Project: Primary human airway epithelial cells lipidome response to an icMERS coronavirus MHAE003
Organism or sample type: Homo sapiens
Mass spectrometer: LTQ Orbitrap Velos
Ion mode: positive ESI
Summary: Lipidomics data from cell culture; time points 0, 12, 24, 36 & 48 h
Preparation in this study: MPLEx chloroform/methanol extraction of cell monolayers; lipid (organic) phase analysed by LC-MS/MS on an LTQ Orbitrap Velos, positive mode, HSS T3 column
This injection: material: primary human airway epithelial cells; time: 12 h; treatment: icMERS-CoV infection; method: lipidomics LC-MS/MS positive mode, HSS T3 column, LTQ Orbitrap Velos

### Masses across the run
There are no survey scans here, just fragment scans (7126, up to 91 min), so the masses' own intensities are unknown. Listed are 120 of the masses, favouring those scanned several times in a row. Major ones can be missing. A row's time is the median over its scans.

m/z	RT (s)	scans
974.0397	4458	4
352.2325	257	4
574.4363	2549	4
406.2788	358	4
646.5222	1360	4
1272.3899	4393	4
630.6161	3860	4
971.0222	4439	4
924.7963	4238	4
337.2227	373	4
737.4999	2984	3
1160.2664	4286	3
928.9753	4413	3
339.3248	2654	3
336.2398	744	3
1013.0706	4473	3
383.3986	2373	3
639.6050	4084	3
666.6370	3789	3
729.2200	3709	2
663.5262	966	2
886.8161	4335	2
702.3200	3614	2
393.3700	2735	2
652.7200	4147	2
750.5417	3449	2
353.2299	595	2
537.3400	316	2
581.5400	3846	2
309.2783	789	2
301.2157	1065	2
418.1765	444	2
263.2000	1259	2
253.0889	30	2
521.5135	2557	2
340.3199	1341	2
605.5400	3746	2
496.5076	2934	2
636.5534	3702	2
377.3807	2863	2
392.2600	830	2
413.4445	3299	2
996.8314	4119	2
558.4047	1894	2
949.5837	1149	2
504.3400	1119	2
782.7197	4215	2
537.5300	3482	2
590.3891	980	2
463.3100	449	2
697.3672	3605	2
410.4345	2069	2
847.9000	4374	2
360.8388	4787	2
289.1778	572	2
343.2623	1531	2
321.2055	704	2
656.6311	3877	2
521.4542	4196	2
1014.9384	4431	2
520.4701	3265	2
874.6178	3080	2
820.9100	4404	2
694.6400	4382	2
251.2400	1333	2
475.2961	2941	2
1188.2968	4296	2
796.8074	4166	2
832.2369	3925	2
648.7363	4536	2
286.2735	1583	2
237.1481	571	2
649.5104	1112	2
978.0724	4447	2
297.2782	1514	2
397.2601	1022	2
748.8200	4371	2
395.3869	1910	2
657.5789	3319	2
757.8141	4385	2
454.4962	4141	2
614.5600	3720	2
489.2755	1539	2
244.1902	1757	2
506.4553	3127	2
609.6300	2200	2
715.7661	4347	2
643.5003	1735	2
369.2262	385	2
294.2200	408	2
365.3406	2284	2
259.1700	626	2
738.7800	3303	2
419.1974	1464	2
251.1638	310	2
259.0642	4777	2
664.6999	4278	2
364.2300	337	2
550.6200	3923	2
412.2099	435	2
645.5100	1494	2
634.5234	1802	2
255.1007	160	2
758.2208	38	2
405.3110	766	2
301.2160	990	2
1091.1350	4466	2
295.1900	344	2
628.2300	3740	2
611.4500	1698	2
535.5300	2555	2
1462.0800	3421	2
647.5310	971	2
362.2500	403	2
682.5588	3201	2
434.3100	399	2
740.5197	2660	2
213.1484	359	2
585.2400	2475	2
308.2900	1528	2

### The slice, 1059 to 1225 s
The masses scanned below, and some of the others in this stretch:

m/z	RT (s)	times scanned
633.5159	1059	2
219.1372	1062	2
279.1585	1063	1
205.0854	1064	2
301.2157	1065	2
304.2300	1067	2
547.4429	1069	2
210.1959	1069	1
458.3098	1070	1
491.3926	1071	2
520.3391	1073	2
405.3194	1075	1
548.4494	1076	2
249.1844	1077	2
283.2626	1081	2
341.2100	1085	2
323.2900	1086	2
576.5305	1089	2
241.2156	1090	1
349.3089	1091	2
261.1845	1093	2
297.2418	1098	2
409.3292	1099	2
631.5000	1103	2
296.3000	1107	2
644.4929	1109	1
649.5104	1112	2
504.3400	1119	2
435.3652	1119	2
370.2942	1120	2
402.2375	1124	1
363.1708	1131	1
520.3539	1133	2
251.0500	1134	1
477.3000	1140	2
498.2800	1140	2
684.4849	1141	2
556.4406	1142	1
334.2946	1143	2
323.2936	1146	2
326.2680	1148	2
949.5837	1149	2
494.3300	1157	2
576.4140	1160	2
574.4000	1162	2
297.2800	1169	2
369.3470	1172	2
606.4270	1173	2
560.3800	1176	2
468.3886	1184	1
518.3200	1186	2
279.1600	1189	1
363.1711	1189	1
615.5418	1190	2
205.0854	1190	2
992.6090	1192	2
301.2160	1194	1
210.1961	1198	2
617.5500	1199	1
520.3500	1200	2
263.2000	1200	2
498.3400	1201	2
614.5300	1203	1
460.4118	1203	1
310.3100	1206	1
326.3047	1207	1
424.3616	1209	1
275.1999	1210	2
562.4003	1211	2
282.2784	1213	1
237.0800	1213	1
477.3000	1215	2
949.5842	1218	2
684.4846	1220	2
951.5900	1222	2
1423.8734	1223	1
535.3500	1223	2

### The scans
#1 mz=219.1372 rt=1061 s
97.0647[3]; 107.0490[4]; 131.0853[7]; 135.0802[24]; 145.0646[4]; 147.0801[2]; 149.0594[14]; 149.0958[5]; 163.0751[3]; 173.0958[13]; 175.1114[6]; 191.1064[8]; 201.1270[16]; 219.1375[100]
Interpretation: Composition C14H19O2+; not identified further. Estimated probability 0.99.
Assigned peaks: 97.0647 C6H9O+; 107.0490 C7H7O+; 131.0853 C10H11+ (C4H8O2 lost); 135.0802 C9H11O+ (C5H8O lost); 145.0646 C10H9O+ (C4H10O lost); 147.0801 C10H11O+ (C4H8O lost); 149.0594 C9H9O2+ (C5H10 lost); 149.0958 C10H13O+ (C4H6O lost); 163.0751 C10H11O2+ (C4H8 lost); 173.0958 C12H13O+ (C2H6O lost); 175.1114 C12H15O+ (C2H4O lost); 191.1064 C12H15O2+ (C2H4 lost); 201.1270 C14H17O+ (H2O lost); 219.1375 precursor

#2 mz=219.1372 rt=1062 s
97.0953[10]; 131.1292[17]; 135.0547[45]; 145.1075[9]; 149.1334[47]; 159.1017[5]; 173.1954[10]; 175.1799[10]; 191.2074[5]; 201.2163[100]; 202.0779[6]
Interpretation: Ion formula probably C14H19O2+. This scan alone may not settle the call. Much of the strong signal is not assigned to this ion.

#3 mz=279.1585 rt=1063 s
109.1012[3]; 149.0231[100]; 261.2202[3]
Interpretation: [M+H]+ of C16H22O4; a weak lead is Dibutyl phthalate, CCCCOC(=O)c1ccccc1C(=O)OCCCC or something close to it. Estimated probability 0.51. Likely class: Benzene and substituted derivatives.
Assigned peaks: 149.0231 C8H5O3+

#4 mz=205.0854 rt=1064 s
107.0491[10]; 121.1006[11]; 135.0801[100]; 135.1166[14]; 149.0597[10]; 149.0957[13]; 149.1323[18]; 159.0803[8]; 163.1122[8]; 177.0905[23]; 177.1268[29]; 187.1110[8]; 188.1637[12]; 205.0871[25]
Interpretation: Ion formula probably C12H13O3+. Estimated probability 0.71.
Assigned peaks: 107.0491 C7H7O+ (C5H6O2 lost); 121.1006 C9H13+ (C3O3 lost); 135.0801 C9H11O+ (C3H2O2 lost); 149.0597 C9H9O2+ (C3H4O lost); 149.0957 C10H13O+ (C2O2 lost); 159.0803 C11H11O+ (CH2O2 lost); 177.0905 C11H13O2+ (CO lost); 205.0871 precursor

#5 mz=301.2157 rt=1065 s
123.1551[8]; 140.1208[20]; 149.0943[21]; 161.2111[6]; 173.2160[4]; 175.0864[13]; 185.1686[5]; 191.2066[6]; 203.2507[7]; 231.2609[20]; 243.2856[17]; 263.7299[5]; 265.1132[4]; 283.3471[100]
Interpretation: Composition C20H29O2+; not identified further. This scan alone may not settle the call. Much of the strong signal is not assigned to this ion.

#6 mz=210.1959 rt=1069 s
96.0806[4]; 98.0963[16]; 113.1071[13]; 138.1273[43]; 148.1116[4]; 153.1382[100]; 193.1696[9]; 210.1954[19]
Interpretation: C12H24N3+; most likely C12H23N3 as [M+H]+. No structure assigned. Estimated probability 0.85.
Assigned peaks: 98.0963 C6H12N+; 113.1071 C6H13N2+ (C6H11N lost); 138.1273 C9H16N+ (C3H8N2 lost); 153.1382 C9H17N2+ (C3H7N lost); 193.1696 C12H21N2+ (NH3 lost); 210.1954 precursor

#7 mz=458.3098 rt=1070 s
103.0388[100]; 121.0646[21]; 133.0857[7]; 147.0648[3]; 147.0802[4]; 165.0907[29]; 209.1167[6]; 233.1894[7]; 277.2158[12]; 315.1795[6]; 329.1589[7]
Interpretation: C24H44NO7+; most likely C24H40O7 as [M+NH4]+. No structure assigned. Estimated probability 0.89. Likely class: Benzene and substituted derivatives.
Candidates for C24H40O7 [M+NH4]+, with the chance of each: CCCCCC(C)(C)c1ccc(OCCOCCOCCOCCOCC(=O)O)cc1, p=0.20; CC(C)(C)CC(C)(C)c1ccc(OCCOCCOCCOCCOCC(=O)O)cc1 (in silico), p=0.16; other, p=0.64
Assigned peaks: 103.0388 C4H7O3+; 121.0646 C8H9O+; 147.0802 C10H11O+; 165.0907 C10H13O2+; 209.1167 C12H17O3+; 233.1894 C16H25O+; 277.2158 C18H29O2+; 315.1795 C16H27O6+; 329.1589 C16H25O7+

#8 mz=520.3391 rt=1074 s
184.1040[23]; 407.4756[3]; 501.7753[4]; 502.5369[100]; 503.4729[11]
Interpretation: Composition C26H51NO7P+; not identified further. This scan alone may not settle the call. Much of the strong signal is not assigned to this ion.

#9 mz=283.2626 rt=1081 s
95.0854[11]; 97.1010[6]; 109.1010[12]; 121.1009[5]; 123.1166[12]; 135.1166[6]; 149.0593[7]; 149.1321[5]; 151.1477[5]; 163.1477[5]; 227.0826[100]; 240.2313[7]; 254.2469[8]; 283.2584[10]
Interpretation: C18H35O2+; most likely C18H34O2 as [M+H]+. No structure assigned.

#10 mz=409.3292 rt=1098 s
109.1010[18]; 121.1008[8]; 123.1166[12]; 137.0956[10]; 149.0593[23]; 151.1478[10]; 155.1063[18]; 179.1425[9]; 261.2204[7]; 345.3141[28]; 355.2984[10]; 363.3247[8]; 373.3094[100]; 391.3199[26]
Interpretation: Composition C25H45O4+; not identified further. Estimated probability 0.95.
Assigned peaks: 109.1010 C8H13+; 121.1008 C9H13+; 123.1166 C9H15+; 137.0956 C9H13O+; 149.0593 C9H9O2+; 151.1478 C11H19+; 155.1063 C9H15O2+; 179.1425 C12H19O+; 261.2204 C18H29O+; 345.3141 C24H41O+ (CH2O2 + H2O lost); 355.2984 C25H39O+ (3 H2O lost); 363.3247 C24H43O2+ (CH2O2 lost); 373.3094 C25H41O2+ (2 H2O lost); 391.3199 C25H43O3+ (H2O lost)

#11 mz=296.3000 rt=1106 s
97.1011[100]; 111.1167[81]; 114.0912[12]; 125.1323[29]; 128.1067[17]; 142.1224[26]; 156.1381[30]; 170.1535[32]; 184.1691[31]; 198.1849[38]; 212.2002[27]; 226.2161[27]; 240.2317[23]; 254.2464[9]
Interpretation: No formula scored well. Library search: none.

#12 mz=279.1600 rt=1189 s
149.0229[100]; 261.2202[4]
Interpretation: [M+H]+ of C16H22O4; a weak lead is Dibutyl phthalate, CCCCOC(=O)c1ccccc1C(=O)OCCCC or something close to it. Estimated probability 0.52. Likely class: Benzene and substituted derivatives.
Assigned peaks: 149.0229 C8H5O3+

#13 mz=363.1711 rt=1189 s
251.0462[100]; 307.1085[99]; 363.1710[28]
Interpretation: Ion formula probably C20H28O4P+. Estimated probability 0.54. Likely class: Organic phosphoric acids and derivatives.
Candidates for C20H27O4P [M+H]+, with the chance of each: bis(4-tert-butylphenyl) hydrogen phosphate, CC(C)(C)c1ccc(OP(=O)(O)Oc2ccc(C(C)(C)C)cc2)cc1, p=0.23; bis(2-tert-butylphenyl) hydrogen phosphate, CC(C)(C)c1ccccc1OP(=O)(O)Oc1ccccc1C(C)(C)C, p=0.08; other, p=0.69
Assigned peaks: 251.0462 C12H12O4P+; 307.1085 C16H20O4P+ (C4H8 lost); 363.1710 precursor

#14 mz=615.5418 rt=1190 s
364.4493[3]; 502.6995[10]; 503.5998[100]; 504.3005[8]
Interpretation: Likely inorganic or metal-containing ion. This scan alone may not settle the call. Estimated probability 0.78.

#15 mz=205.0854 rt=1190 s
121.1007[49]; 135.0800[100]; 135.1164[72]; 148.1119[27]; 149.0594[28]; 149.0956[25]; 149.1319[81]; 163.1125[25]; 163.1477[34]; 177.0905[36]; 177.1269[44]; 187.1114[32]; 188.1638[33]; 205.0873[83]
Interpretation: Composition C12H13O3+; not identified further.

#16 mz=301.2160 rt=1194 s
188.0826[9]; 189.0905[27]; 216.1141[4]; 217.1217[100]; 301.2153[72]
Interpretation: C20H29O2+; most likely C20H28O2 as [M+H]+. No structure assigned. Estimated probability 0.86.
Assigned peaks: 189.0905 C12H13O2+; 217.1217 C14H17O2+ (C6H12 lost); 301.2153 precursor

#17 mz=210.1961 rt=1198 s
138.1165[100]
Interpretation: Composition C12H24N3+; not identified further. This scan alone may not settle the call.

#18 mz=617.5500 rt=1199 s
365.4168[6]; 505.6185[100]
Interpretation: Likely inorganic or metal-containing ion. This scan alone may not settle the call. Estimated probability 0.74.

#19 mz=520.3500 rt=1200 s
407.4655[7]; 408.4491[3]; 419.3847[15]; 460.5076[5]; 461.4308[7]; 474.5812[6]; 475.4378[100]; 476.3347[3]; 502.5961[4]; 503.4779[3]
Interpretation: Ion formula probably C30H51NO4P+. This scan alone may not settle the call. Much of the strong signal is not assigned to this ion.

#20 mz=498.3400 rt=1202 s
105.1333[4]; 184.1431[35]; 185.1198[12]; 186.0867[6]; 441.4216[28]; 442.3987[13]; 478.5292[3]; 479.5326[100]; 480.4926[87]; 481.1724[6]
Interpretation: Ion formula probably C27H48NO7+. Another ion of the same compound would help confirm this. Much of the strong signal is not assigned to this ion.

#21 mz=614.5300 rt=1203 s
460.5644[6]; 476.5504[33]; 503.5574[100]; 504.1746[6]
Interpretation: Likely inorganic or metal-containing ion. This scan alone may not settle the call. Estimated probability 0.75.

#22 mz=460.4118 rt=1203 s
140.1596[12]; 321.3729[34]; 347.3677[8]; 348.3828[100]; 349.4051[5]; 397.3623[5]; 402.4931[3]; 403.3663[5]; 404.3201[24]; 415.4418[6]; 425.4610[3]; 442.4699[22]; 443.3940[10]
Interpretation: Ion formula probably C30H54NO2+. This scan alone may not settle the call.

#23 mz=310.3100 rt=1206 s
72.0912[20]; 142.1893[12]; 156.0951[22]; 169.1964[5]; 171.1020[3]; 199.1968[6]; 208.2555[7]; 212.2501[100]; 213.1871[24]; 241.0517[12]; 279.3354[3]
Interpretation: Ion formula probably C20H40NO+. Estimated probability 0.75.

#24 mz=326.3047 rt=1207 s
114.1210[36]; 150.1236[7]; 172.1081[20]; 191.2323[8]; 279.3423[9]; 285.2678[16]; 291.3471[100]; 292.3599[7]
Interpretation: Composition C20H40NO2+; not identified further. Much of the strong signal is not assigned to this ion.

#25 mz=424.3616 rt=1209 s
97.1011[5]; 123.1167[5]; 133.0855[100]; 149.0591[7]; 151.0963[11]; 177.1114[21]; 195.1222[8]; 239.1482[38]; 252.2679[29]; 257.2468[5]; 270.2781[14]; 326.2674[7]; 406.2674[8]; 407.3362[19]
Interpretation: [M+NH4]+ of C22H46O6; probably Laureth-5, CCCCCCCCCCCCOCCOCCOCCOCCOCCO or a near isomer. Estimated probability 0.76. Likely class: Organooxygen compounds.
Assigned peaks: 97.1011 C7H13+; 123.1167 C9H15+; 151.0963 C6H15O4+; 195.1222 C8H19O5+; 239.1482 C10H23O6+; 326.2674 C19H36NO3+; 407.3362 C22H47O6+ (NH3 lost)

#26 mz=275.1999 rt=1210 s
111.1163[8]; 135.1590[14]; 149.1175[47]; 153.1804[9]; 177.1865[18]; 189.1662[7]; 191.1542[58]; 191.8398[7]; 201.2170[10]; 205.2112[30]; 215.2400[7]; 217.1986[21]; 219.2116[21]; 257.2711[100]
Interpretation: Composition C18H27O2+; not identified further. This scan alone may not settle the call. Much of the strong signal is not assigned to this ion.

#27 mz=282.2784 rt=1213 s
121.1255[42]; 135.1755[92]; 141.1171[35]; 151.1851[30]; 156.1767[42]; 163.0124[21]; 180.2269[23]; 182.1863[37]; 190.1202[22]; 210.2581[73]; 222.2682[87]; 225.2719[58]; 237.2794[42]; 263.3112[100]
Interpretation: Ion formula probably C18H36NO+.

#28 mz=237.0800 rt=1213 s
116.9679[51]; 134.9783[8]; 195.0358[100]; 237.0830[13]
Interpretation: Likely inorganic or metal-containing ion. Estimated probability 0.93.

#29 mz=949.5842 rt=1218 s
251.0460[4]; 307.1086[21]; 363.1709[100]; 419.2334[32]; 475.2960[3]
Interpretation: Ion formula probably C56H87O8P2+. Estimated probability 0.68.

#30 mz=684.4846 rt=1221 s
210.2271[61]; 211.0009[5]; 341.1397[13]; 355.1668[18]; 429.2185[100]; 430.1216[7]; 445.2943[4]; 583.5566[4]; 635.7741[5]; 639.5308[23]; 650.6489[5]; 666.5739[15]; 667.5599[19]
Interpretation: Likely siloxane background ion. This scan alone may not settle the call. Estimated probability 0.93.

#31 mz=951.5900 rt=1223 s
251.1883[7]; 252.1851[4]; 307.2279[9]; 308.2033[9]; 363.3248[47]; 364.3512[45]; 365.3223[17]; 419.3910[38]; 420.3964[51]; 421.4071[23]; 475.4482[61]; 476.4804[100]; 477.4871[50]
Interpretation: Ion formula probably C56H87O8P2+. What was isolated is the M+2 isotope of that ion. Estimated probability 0.64.

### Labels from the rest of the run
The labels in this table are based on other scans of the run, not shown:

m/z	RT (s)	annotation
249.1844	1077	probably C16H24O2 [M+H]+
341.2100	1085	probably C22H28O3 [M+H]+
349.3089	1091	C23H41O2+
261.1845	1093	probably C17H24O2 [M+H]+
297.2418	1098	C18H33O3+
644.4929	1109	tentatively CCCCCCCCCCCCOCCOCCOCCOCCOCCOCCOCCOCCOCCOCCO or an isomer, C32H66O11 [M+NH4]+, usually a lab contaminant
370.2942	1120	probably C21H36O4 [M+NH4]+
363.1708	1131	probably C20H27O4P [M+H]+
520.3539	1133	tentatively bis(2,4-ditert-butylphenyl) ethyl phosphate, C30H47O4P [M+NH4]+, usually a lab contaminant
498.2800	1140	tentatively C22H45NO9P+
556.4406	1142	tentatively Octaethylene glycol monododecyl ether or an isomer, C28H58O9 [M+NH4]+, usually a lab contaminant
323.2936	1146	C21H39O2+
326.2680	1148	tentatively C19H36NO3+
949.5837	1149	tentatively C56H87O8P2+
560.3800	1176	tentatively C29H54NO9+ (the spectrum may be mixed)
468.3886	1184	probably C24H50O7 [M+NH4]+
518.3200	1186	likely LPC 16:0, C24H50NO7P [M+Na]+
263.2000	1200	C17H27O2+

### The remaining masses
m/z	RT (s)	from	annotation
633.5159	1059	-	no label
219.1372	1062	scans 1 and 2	C14H19O2+
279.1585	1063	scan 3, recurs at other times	tentatively Dibutyl phthalate or an isomer, C16H22O4 [M+H]+, usually a lab contaminant (perhaps background, or a peak's tail)
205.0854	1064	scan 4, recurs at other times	tentatively C12H13O3+ (perhaps background, or a peak's tail)
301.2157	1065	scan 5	probably C20H29O2+ (the spectrum may be mixed)
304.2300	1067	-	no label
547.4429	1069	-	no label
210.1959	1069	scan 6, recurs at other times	probably C12H23N3 [M+H]+ (perhaps background, or a peak's tail)
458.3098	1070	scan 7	probably C24H40O7 [M+NH4]+
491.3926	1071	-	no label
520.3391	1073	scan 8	probably C26H51NO7P+ (the spectrum may be mixed)
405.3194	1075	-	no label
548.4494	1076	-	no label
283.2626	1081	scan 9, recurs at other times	probably C18H34O2 [M+H]+ (perhaps background, or a peak's tail)
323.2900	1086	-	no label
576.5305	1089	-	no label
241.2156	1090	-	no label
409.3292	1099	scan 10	C25H45O4+
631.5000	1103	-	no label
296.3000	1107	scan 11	no label
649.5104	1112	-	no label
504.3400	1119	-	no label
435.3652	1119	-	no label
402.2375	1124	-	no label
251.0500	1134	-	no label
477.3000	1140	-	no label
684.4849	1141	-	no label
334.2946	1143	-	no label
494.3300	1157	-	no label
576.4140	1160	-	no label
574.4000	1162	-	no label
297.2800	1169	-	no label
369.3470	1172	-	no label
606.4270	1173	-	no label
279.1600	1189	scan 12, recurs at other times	tentatively Dibutyl phthalate or an isomer, C16H22O4 [M+H]+, usually a lab contaminant (perhaps background, or a peak's tail)
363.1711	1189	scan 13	tentatively C20H28O4P+
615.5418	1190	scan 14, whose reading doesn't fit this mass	no label
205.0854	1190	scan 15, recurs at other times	probably C12H13O3+ (perhaps background, or a peak's tail)
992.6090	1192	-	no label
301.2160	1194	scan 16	probably C20H28O2 [M+H]+
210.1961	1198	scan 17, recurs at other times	probably C12H24N3+ (perhaps background, or a peak's tail)
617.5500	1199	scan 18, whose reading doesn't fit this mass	no label
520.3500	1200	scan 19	tentatively C30H51NO4P+ (the spectrum may be mixed)
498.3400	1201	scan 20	tentatively C27H48NO7+ (the spectrum may be mixed)
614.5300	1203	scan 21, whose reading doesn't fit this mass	no label
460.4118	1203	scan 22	tentatively C30H54NO2+
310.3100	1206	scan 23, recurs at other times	tentatively C20H40NO+ (perhaps background, or a peak's tail)
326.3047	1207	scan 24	probably C20H40NO2+ (the spectrum may be mixed)
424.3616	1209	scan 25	likely Laureth-5 or an isomer, C22H46O6 [M+NH4]+, usually a lab contaminant
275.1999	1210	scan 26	probably C18H27O2+ (the spectrum may be mixed)
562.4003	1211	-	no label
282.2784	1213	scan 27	tentatively C18H36NO+
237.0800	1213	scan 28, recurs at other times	probably an inorganic or metal-containing ion (perhaps background, or a peak's tail)
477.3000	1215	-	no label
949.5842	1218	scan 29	tentatively C56H87O8P2+
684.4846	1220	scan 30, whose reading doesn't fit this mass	no label
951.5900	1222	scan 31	perhaps an isotope peak of C56H87O8P2+
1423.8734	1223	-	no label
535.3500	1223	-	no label